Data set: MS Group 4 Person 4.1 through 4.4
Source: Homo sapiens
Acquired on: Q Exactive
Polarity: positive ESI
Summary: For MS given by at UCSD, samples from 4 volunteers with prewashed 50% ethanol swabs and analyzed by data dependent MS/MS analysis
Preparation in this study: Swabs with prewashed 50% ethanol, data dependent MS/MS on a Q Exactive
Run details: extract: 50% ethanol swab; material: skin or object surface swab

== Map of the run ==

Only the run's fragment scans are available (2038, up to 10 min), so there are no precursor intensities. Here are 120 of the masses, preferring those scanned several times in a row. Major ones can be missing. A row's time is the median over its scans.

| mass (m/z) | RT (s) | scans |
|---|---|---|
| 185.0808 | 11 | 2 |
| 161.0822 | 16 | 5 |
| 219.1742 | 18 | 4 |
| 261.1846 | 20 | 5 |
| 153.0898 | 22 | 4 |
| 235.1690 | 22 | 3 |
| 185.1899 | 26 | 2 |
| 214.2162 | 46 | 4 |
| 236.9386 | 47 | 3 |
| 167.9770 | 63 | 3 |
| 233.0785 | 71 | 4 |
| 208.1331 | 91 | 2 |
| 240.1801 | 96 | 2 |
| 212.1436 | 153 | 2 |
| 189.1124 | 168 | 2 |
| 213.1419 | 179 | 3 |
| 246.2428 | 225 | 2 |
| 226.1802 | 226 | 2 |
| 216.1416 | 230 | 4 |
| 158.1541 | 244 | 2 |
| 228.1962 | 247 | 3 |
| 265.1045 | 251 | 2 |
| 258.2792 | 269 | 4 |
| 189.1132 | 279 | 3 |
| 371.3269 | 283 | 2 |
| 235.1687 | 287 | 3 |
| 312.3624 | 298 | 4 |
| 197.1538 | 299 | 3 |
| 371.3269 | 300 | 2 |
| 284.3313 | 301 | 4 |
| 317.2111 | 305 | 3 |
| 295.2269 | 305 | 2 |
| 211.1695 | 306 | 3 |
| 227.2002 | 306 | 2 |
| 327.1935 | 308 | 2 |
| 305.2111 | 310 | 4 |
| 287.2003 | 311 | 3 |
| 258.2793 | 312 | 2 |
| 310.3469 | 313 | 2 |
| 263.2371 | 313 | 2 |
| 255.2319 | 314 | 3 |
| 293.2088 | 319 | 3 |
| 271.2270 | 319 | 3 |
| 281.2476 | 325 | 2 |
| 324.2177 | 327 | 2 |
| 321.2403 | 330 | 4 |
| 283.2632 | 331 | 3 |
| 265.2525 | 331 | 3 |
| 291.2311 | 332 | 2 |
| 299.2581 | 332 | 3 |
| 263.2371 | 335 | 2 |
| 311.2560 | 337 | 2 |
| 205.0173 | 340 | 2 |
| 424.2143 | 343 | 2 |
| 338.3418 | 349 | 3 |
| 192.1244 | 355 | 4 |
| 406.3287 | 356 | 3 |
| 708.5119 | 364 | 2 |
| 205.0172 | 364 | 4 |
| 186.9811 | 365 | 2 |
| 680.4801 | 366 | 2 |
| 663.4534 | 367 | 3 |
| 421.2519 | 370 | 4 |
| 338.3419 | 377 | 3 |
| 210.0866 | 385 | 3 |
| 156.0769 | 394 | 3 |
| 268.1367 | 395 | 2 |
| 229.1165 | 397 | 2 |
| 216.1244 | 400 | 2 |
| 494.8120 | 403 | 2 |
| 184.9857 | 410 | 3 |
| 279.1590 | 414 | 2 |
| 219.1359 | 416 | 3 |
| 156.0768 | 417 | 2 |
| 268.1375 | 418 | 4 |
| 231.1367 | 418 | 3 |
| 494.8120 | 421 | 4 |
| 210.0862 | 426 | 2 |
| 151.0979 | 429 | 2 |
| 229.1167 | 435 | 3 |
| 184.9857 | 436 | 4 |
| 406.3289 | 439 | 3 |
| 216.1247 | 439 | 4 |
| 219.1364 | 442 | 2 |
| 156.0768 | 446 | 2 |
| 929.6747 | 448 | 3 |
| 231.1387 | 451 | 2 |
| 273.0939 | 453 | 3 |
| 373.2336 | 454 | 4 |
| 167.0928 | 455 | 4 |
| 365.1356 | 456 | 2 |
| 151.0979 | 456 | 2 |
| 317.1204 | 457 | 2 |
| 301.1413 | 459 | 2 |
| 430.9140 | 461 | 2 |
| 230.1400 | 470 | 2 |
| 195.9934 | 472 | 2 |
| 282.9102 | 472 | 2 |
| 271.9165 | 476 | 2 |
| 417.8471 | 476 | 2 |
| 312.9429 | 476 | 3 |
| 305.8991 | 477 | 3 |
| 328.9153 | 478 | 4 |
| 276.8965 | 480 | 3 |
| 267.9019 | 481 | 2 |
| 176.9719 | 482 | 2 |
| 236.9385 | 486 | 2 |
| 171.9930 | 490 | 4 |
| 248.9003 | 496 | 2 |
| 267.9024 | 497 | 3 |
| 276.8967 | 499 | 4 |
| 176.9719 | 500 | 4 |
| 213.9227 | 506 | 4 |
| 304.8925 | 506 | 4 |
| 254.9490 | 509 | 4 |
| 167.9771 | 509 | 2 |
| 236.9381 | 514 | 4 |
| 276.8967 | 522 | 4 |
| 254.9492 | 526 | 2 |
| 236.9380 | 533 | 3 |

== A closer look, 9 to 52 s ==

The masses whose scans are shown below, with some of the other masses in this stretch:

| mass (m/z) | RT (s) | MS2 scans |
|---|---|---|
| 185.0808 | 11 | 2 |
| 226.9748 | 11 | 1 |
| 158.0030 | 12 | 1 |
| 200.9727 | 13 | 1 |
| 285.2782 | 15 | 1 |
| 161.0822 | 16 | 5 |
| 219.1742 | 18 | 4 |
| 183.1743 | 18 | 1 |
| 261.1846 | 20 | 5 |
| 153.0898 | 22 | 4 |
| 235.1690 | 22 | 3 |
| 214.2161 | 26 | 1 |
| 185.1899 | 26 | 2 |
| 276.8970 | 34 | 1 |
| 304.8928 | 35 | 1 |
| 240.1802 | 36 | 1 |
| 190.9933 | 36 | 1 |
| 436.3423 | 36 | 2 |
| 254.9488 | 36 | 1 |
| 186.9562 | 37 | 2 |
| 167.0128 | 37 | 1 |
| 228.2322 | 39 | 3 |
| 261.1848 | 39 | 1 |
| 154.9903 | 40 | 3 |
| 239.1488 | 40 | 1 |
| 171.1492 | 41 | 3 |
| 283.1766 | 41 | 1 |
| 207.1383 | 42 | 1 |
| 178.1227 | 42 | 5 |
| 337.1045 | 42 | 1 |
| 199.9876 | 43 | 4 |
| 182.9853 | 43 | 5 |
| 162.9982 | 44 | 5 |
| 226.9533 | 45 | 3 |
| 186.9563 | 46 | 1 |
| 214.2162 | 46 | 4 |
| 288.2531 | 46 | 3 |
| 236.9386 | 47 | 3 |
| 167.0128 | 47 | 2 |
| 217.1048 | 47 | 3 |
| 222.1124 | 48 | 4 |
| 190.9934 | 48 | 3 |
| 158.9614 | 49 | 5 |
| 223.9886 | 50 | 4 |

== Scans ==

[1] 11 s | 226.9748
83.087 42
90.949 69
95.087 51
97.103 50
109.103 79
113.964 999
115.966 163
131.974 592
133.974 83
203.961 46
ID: Reads as inorganic or metal-containing ion.

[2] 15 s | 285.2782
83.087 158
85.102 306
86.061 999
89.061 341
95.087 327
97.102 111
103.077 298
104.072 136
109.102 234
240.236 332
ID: No annotation.

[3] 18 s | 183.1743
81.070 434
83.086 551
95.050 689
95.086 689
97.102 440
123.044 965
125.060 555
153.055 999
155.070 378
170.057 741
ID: Likely formula C12H22O ([M+H]+, ion C12H23O+). Some main peaks are unassigned, so the spectrum may be mixed.

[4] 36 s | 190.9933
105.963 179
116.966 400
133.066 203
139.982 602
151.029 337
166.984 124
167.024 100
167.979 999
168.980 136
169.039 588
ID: Reads as inorganic or metal-containing ion.

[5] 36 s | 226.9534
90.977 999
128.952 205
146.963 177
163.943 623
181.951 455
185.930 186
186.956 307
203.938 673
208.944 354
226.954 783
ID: Reads as salt cluster ion.

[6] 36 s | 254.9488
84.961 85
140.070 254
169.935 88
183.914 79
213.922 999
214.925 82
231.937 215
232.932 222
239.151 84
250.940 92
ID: Reads as inorganic or metal-containing ion.

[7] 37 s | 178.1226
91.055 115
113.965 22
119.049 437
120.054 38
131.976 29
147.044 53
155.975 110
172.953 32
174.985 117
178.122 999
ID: Tentative composition C11H16NO+.
Fragment ions:
178.122 C11H16NO+ precursor
119.049 C8H7O+ (loss of C3H9N)
91.055 C7H7+ (loss of C4H9NO)

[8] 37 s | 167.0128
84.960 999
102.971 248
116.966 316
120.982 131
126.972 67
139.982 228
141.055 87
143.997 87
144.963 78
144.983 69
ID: Reads as inorganic or metal-containing ion.

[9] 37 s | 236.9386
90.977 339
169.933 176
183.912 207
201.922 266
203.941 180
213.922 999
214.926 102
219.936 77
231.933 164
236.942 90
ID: Reads as inorganic or metal-containing ion.

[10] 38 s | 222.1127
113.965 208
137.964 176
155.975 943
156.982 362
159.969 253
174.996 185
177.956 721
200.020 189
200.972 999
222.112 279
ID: Tentative composition C12H16NO3+. The call may need more than this one scan. Some main peaks are unassigned, so the spectrum may be mixed.

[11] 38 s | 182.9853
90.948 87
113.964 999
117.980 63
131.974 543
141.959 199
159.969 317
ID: Reads as inorganic or metal-containing ion.

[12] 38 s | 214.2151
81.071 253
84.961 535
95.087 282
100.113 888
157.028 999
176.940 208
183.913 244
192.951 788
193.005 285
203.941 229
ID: Unassigned.

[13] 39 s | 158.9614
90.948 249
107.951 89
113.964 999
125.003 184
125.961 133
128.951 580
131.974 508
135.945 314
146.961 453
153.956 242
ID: Reads as salt cluster ion.

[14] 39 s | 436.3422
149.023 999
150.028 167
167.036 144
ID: Likely formula C26H42O4 ([M+NH4]+, ion C26H46NO4+). This scan alone may not settle the call.
Fragment ions:
149.023 C8H5O3+
Chance of each structure for C26H42O4 [M+NH4]+:
Dinonyl phthalate, CCCCCCCCCOC(=O)c1ccccc1C(=O)OCCCCCCCCC: 0.10
Octyl decyl phthalate, CCCCCCCCCCOC(=O)c1ccccc1C(=O)OCCCCCCCC: 0.05
1-O-heptyl 2-O-undecyl benzene-1,2-dicarboxylate, CCCCCCCCCCCOC(=O)c1ccccc1C(=O)OCCCCCCC: 0.03
bis(2-ethylheptyl) benzene-1,2-dicarboxylate, CCCCCC(CC)COC(=O)c1ccccc1C(=O)OCC(CC)CCCCC: 0.03
other: 0.79

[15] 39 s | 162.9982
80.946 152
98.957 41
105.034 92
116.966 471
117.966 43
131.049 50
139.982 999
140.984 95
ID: Reads as inorganic or metal-containing ion.

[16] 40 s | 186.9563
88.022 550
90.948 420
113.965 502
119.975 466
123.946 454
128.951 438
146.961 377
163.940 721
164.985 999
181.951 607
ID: Reads as inorganic or metal-containing ion.

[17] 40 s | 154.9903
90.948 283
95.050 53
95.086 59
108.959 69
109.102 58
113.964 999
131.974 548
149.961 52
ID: Probably not a sample metabolite as such: iron adduct ion, FeC4H7N2O+.

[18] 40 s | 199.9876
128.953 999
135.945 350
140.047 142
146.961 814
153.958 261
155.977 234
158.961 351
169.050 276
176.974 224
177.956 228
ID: Reads as inorganic or metal-containing ion.

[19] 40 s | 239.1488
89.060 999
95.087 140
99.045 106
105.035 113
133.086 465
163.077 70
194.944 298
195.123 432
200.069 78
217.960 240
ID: [M+H]+ of C10H22O6, probably pentaethylene glycol, OCCOCCOCCOCCOCCO.
Fragment ions:
195.123 C8H19O5+ (loss of C2H4O)
133.086 C6H13O3+ from *CCOCCOCCO
105.035 C7H5O+
99.045 C5H7O2+
95.087 C7H11+
89.060 C4H9O2+ from *CCOCCO
Chance of each structure for C10H22O6 [M+H]+:
pentaethylene glycol, OCCOCCOCCOCCOCCO: 0.75
other: 0.25

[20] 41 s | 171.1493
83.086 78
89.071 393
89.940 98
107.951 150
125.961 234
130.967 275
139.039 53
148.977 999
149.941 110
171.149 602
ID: Tentative composition C9H19N2O+. This scan alone may not settle the call. Some main peaks are unassigned, so the spectrum may be mixed.

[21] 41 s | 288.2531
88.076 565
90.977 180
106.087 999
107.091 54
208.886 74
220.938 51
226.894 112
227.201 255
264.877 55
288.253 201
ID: [M+H]+ of C16H33NO3; probably Lauryl diethanolamide, CCCCCCCCCCCC(=O)N(CCO)CCO or a near isomer. Likely class: Fatty Acyls.
Fragment ions:
288.253 C16H34NO3+ precursor
227.201 C14H27O2+ (loss of C2H7NO)
106.087 C4H12NO2+ (loss of C12H22O)
88.076 C4H10NO+
Chance of each structure for C16H33NO3 [M+H]+:
Lauryl diethanolamide, CCCCCCCCCCCC(=O)N(CCO)CCO: 0.46
other: 0.54

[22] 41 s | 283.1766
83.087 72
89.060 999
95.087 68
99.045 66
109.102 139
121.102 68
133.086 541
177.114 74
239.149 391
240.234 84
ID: [M+H]+ of C12H26O7; probably Hexaethylene glycol, OCCOCCOCCOCCOCCOCCO or a near isomer.
Fragment ions:
239.149 C10H23O6+ (loss of C2H4O)
133.086 C6H13O3+ (loss of C6H14O4)
121.102 C9H13+
109.102 C8H13+
99.045 C5H7O2+
95.087 C7H11+
89.060 C4H9O2+ (loss of C8H18O5)
83.087 C6H11+
Chance of each structure for C12H26O7 [M+H]+:
Hexaethylene glycol, OCCOCCOCCOCCOCCOCCO: 0.44
other: 0.56

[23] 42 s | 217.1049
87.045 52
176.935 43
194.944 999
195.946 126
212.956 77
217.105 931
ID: Reads as inorganic or metal-containing ion.

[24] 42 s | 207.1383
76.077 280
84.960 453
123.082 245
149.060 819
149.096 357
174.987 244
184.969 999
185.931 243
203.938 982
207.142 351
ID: Tentative composition C13H19O2+. The call may need more than this one scan. Some main peaks are unassigned, so the spectrum may be mixed.

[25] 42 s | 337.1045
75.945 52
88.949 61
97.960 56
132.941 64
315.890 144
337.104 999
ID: Composition C18H18NaO5+; not identified further. This ion alone may not settle the call.

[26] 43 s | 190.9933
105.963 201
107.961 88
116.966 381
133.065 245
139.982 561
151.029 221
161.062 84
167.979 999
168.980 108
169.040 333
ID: Reads as inorganic or metal-containing ion.

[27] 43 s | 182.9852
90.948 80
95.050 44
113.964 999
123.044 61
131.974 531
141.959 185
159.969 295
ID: Reads as inorganic or metal-containing ion.

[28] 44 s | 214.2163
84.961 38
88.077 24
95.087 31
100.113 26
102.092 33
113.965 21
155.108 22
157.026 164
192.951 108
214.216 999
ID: Tentative composition C13H28NO+. The call may need more than this one scan.

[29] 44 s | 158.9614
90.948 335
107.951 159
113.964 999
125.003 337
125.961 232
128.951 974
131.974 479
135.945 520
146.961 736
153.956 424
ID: Reads as salt cluster ion.

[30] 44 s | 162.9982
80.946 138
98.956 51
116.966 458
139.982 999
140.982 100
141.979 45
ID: Reads as inorganic or metal-containing ion.

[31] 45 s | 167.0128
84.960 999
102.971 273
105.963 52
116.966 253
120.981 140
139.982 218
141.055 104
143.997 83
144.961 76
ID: Reads as inorganic or metal-containing ion.

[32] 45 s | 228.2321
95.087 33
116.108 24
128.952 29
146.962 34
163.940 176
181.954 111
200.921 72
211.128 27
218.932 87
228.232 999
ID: Reads as inorganic or metal-containing ion.

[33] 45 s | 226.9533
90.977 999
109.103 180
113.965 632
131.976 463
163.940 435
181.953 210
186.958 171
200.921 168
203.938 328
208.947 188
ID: Reads as salt cluster ion.

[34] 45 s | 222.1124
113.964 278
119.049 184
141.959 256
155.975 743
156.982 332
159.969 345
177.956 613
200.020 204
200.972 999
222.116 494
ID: Tentative composition C12H16NO3+. The call may need more than this one scan. Some main peaks are unassigned, so the spectrum may be mixed.

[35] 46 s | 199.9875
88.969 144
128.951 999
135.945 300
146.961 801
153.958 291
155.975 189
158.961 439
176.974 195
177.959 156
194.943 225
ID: Reads as inorganic or metal-containing ion.

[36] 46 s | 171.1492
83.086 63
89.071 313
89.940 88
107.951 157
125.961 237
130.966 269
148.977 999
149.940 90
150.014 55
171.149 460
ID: Tentative composition C9H19N2O+. This scan alone may not settle the call. Some main peaks are unassigned, so the spectrum may be mixed.

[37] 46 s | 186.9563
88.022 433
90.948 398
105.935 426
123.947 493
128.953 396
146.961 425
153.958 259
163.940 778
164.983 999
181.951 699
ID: Reads as inorganic or metal-containing ion.

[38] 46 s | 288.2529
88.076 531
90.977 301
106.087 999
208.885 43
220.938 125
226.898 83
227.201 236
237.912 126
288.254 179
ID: [M+H]+ of C16H33NO3; probably Lauryl diethanolamide, CCCCCCCCCCCC(=O)N(CCO)CCO or a near isomer.
Fragment ions:
288.254 C16H34NO3+ precursor
227.201 C14H27O2+ (loss of C2H7NO)
106.087 C4H12NO2+ (loss of C12H22O)
88.076 C4H10NO+
Chance of each structure for C16H33NO3 [M+H]+:
Lauryl diethanolamide, CCCCCCCCCCCC(=O)N(CCO)CCO: 0.45
other: 0.55

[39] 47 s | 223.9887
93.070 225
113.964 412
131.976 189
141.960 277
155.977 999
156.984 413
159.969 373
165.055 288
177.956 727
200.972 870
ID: Reads as inorganic or metal-containing ion.

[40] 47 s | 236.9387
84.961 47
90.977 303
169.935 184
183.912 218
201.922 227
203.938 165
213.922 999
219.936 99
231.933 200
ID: Reads as inorganic or metal-containing ion.

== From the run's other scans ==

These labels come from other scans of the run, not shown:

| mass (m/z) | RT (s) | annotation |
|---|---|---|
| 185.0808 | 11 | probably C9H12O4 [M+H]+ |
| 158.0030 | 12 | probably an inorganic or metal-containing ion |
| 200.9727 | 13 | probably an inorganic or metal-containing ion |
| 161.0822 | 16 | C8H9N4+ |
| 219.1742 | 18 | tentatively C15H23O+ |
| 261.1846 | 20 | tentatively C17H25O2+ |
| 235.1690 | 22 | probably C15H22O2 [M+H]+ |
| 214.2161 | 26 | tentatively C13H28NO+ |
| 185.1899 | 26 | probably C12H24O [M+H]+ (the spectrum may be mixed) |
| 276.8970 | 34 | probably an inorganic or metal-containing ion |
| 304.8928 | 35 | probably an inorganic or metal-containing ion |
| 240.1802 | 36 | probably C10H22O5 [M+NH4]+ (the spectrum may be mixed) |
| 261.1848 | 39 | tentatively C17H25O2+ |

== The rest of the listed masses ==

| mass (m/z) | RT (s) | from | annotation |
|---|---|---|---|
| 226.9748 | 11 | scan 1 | probably an inorganic or metal-containing ion |
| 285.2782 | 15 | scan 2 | not assigned |
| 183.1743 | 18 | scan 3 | probably C12H22O [M+H]+ (the spectrum may be mixed) |
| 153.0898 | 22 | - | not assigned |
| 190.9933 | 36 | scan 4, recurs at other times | probably an inorganic or metal-containing ion (perhaps background, or a peak's tail) |
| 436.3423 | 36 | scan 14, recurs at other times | probably C26H42O4 [M+NH4]+ (perhaps background, or a peak's tail) |
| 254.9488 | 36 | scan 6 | probably an inorganic or metal-containing ion |
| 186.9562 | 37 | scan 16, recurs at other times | probably an inorganic or metal-containing ion (perhaps background, or a peak's tail) |
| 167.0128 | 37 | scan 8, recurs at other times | probably an inorganic or metal-containing ion (perhaps background, or a peak's tail) |
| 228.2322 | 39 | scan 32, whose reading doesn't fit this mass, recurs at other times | not assigned (perhaps background, or a peak's tail) |
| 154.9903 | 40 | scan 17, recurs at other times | probably an iron adduct ion (perhaps background, or a peak's tail) |
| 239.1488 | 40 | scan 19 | likely pentaethylene glycol, C10H22O6 [M+H]+, usually a lab contaminant |
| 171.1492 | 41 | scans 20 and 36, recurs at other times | tentatively C9H19N2O+ (the spectrum may be mixed) (perhaps background, or a peak's tail) |
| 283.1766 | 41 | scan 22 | likely Hexaethylene glycol or an isomer, C12H26O7 [M+H]+, usually a lab contaminant |
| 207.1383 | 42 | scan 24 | tentatively C13H19O2+ (the spectrum may be mixed) |
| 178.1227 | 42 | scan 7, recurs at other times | tentatively C11H16NO+ (perhaps background, or a peak's tail) |
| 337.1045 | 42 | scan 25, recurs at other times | probably C18H18NaO5+ (perhaps background, or a peak's tail) |
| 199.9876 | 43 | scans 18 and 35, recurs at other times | probably an inorganic or metal-containing ion (perhaps background, or a peak's tail) |
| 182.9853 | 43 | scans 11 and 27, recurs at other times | probably an inorganic or metal-containing ion (perhaps background, or a peak's tail) |
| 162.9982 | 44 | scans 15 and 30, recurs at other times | probably an inorganic or metal-containing ion (perhaps background, or a peak's tail) |
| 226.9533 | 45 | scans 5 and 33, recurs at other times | probably a salt cluster ion (perhaps background, or a peak's tail) |
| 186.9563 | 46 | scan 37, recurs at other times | probably an inorganic or metal-containing ion (perhaps background, or a peak's tail) |
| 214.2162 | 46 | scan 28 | tentatively C13H28NO+ |
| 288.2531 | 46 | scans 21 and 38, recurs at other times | likely Lauryl diethanolamide or an isomer, C16H33NO3 [M+H]+, usually a lab contaminant (perhaps background, or a peak's tail) |
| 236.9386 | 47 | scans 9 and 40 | probably an inorganic or metal-containing ion |
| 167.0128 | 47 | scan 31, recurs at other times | probably an inorganic or metal-containing ion (perhaps background, or a peak's tail) |
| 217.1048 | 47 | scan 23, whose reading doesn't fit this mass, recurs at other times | not assigned (perhaps background, or a peak's tail) |
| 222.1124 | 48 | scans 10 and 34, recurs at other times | tentatively C12H16NO3+ (the spectrum may be mixed) (perhaps background, or a peak's tail) |
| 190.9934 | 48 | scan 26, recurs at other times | probably an inorganic or metal-containing ion (perhaps background, or a peak's tail) |
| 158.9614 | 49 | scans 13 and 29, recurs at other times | probably a salt cluster ion (perhaps background, or a peak's tail) |
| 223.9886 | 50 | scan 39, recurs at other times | probably an inorganic or metal-containing ion (perhaps background, or a peak's tail) |